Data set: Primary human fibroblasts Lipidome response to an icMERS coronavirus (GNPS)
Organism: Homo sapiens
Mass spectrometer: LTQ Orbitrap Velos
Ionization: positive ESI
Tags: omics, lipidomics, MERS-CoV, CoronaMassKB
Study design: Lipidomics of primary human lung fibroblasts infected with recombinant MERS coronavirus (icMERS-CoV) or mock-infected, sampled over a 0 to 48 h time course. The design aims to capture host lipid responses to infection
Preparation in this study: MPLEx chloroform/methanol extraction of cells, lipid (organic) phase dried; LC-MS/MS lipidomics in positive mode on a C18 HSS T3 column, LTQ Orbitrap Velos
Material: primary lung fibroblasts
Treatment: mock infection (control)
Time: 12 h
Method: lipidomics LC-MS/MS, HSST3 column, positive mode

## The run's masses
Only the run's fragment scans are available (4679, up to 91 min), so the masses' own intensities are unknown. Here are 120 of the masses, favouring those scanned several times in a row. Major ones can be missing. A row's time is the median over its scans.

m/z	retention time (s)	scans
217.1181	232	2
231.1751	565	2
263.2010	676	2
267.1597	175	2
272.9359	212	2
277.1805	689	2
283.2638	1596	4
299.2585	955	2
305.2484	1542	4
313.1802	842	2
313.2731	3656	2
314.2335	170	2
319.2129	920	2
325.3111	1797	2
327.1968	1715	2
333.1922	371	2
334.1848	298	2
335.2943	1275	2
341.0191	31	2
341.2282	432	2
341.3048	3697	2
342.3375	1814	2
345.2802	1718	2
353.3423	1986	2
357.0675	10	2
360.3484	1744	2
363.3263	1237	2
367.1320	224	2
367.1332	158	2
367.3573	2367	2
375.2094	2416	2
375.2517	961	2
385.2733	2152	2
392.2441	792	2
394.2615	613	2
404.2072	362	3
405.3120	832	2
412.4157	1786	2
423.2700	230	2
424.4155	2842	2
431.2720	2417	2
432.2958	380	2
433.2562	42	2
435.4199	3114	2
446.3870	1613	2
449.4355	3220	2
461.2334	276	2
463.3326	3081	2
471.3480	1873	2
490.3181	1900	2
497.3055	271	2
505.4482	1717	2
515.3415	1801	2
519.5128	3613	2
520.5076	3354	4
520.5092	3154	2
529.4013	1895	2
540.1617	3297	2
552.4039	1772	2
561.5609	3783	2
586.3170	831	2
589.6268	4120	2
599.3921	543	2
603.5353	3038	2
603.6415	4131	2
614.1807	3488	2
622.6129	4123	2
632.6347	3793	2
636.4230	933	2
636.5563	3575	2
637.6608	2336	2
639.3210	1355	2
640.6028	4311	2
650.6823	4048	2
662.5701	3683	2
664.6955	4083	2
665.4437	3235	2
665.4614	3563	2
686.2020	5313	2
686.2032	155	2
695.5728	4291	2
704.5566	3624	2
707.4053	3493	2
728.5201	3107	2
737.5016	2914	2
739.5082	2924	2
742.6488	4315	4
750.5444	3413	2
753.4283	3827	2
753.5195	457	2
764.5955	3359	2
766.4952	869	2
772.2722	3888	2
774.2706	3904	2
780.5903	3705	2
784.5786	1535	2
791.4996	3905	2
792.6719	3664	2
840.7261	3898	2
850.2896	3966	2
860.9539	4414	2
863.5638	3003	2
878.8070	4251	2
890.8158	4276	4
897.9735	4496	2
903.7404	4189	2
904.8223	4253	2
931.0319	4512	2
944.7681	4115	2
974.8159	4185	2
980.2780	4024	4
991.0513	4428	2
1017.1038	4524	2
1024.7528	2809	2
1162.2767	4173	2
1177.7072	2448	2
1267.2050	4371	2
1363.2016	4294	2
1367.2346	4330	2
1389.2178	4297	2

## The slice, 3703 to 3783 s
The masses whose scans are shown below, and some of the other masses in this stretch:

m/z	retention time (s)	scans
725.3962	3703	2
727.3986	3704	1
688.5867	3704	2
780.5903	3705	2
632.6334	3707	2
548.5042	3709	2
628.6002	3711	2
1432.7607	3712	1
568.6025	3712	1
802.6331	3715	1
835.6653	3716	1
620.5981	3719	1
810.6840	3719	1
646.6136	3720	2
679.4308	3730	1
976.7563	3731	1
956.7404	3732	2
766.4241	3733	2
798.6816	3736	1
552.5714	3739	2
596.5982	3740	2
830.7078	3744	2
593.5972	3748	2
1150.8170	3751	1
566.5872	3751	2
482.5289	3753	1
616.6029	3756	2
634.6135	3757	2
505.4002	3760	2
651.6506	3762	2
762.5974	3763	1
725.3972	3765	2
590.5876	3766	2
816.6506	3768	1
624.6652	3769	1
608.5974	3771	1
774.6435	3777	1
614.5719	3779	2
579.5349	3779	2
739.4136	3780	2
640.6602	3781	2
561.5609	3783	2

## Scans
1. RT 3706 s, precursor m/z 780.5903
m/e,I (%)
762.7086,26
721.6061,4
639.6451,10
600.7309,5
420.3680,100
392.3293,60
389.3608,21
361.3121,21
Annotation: Tentative composition C45H83NO7P+. A better scan would help confirm this.

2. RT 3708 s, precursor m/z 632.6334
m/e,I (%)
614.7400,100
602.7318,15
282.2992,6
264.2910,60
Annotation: The ion is C42H82NO2+. A better scan would help confirm this. Much of the strong signal is not assigned to this ion.

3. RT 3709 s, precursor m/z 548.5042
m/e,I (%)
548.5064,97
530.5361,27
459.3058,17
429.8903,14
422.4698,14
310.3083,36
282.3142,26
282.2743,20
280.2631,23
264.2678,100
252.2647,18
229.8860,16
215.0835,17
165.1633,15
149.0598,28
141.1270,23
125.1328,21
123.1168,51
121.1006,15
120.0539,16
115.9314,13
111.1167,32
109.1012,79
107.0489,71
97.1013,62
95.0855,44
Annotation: Probably Cer 35:3;O2, C35H65NO3, as [M+H]+. A better scan would help confirm this.

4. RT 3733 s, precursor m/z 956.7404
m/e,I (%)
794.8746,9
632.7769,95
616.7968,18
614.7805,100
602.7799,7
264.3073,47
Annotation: The ion is C54H102NO12+. A better scan would help confirm this. Much of the strong signal is not assigned to this ion.

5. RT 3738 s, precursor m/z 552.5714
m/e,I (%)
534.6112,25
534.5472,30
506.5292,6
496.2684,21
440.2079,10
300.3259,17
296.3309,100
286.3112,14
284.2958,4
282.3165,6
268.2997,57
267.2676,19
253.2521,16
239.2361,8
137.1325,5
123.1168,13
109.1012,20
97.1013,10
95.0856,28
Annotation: Likely formula C36H73NO2 ([M+H]+, ion C36H74NO2+).
Chance of each structure for C36H73NO2 [M+H]+: N-(1-hydroxyoctadecan-2-yl)octadecanamide, CCCCCCCCCCCCCCCCCC(=O)NC(CO)CCCCCCCCCCCCCCCC, p=6%; N-hydroxy-N-octadecyloctadecanamide, CCCCCCCCCCCCCCCCCCN(O)C(=O)CCCCCCCCCCCCCCCCC, p=5%; other, p=89%

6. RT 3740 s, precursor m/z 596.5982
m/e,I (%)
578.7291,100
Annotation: The ion is C38H78NO3+. A better scan would help confirm this. Much of the strong signal is not assigned to this ion.

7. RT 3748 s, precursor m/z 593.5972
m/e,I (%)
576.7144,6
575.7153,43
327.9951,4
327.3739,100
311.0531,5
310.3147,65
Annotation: Tentative composition C38H77N2O2+.

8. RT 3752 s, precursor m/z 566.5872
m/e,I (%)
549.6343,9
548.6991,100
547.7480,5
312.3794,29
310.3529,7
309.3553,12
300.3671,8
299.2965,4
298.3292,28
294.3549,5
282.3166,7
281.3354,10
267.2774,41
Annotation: The ion is C37H76NO2+. A better scan would help confirm this. Much of the strong signal is not assigned to this ion.

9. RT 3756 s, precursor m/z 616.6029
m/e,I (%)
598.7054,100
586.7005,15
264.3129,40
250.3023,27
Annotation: The ion is C41H78NO2+. A better scan would help confirm this. Much of the strong signal is not assigned to this ion.

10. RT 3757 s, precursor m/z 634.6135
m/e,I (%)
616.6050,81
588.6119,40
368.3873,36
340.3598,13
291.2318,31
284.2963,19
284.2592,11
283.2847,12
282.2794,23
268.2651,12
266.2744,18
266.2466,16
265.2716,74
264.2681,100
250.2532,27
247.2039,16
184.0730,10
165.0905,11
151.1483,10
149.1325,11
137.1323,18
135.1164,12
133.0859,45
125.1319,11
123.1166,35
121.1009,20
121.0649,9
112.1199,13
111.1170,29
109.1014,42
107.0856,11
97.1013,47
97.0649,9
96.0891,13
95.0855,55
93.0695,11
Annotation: Fragments are those of a ceramide. Mass fits Cer 18:1;O2/23:1, C41H79NO3, as [M+H]+.

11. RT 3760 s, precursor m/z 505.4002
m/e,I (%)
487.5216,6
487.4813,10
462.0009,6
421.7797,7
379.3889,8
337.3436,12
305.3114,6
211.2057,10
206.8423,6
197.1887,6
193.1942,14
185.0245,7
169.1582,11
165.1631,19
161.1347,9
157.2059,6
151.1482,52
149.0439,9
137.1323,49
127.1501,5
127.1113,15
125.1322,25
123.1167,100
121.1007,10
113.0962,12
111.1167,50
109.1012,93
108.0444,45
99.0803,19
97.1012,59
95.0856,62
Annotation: Formula candidates: C30H53N2O4+ 0.65. Top candidate: [M+H]+ of C30H52N2O4. Low-mass fragments fit 151.1482 C11H19+, 123.1167 C9H15+, 109.1012 C8H13+, 97.1012 C7H13+, 95.0856 C7H11+.

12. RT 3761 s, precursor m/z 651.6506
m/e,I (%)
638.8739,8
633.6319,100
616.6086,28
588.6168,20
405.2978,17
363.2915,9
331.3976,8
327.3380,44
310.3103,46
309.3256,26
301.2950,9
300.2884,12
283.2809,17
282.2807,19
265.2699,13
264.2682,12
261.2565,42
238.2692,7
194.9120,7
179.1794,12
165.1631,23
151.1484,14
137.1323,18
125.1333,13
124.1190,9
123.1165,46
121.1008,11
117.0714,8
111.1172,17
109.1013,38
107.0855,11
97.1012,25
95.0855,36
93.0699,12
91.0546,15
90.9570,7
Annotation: Low-mass fragments fit 165.1631 C12H21+, 123.1165 C9H15+, 109.1013 C8H13+, 97.1012 C7H13+, 95.0855 C7H11+.

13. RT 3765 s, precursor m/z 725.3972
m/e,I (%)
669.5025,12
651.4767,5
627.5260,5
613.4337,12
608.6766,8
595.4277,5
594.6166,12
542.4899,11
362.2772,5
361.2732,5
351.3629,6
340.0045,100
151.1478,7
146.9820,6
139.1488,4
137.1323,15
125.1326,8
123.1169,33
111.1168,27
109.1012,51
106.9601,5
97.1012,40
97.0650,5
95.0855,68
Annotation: Low-mass fragments fit 123.1169 C9H15+, 111.1168 C8H15+, 109.1012 C8H13+, 97.1012 C7H13+, 95.0855 C7H11+.

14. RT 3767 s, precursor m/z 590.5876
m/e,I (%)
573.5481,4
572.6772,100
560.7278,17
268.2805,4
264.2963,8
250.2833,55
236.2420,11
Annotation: Tentative composition C39H76NO2+. A better scan would help confirm this. Much of the strong signal is not assigned to this ion.

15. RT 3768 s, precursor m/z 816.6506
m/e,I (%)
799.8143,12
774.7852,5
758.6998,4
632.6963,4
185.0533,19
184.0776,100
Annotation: Tentative composition C46H91NO8P+. A better scan would help confirm this. Much of the strong signal is not assigned to this ion.

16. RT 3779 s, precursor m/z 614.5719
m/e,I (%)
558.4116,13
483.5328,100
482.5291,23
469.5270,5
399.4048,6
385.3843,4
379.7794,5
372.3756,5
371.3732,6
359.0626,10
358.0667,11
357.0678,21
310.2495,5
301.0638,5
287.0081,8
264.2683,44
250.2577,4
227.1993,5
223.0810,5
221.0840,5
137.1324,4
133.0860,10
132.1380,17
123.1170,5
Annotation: Tentative composition C37H76NO5+. A better scan would help confirm this.

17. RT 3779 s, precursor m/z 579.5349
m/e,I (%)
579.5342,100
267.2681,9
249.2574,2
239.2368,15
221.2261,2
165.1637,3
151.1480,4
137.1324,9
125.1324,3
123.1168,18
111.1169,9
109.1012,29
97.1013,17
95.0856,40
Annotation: Tentative composition C37H71O4+.

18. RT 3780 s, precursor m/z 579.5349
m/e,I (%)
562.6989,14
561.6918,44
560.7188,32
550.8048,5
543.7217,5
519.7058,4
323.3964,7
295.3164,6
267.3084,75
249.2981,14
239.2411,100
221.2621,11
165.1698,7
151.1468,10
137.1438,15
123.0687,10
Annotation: The ion is C37H71O4+. A better scan would help confirm this.

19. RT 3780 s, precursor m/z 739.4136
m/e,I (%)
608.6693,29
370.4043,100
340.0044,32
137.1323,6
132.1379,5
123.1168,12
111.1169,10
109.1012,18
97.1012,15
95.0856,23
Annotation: Low-mass fragments fit 123.1168 C9H15+, 111.1169 C8H15+, 109.1012 C8H13+, 97.1012 C7H13+, 95.0856 C7H11+.

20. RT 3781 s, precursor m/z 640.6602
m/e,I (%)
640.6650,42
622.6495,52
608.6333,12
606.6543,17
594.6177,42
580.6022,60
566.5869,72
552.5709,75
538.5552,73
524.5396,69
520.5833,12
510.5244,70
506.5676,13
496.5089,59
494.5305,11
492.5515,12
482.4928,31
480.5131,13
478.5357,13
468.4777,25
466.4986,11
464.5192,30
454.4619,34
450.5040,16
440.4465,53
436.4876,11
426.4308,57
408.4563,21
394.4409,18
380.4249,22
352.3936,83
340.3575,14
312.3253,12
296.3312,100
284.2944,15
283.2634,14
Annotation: Formula candidates: C41H86NO3+ 0.84. Top candidate: [M+H]+ of C41H85NO3. Mass differences fit H2O to 622.6495, CH4O to 608.6333, C2H6O to 594.6177.

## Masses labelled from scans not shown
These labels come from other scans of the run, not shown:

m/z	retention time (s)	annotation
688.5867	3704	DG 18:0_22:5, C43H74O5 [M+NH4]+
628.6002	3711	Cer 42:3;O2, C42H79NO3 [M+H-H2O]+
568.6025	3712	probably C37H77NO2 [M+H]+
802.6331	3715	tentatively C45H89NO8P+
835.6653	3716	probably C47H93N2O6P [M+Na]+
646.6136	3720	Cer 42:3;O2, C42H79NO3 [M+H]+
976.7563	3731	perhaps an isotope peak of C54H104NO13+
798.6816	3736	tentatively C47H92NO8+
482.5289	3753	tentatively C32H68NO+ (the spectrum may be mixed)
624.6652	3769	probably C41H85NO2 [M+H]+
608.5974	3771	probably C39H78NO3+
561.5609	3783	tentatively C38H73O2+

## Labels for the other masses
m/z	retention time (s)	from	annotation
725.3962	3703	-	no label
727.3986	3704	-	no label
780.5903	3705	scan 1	tentatively C45H83NO7P+
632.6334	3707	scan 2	probably C42H82NO2+ (the spectrum may be mixed)
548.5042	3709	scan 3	likely Cer 35:3;O2, C35H65NO3 [M+H]+
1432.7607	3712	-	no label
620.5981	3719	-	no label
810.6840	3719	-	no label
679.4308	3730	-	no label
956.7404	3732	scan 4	probably C54H102NO12+ (the spectrum may be mixed)
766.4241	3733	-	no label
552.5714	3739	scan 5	probably C36H73NO2 [M+H]+
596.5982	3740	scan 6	probably C38H78NO3+ (the spectrum may be mixed)
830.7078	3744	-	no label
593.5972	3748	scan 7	tentatively C38H77N2O2+
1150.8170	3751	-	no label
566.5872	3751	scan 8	probably C37H76NO2+ (the spectrum may be mixed)
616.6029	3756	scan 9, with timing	probably [M+H-H2O]+ of the molecule that gives 634.6135 (Cer 18:1;O2/23:1)
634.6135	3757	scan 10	Cer 18:1;O2/23:1, C41H79NO3 [M+H]+
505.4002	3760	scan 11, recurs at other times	no label (perhaps background, or a peak's tail)
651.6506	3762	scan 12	no label
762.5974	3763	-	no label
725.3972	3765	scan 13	no label
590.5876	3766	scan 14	tentatively C39H76NO2+ (the spectrum may be mixed)
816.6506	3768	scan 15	tentatively C46H91NO8P+ (the spectrum may be mixed)
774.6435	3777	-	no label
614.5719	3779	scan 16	tentatively C37H76NO5+
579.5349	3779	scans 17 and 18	tentatively C37H71O4+
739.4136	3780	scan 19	no label
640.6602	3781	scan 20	no label

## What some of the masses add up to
- At 3757 s, 2 masses probably come from one molecule, Cer 18:1;O2/23:1 (C41H79NO3): 634.6135 [M+H]+ and 616.6029 [M+H-H2O]+.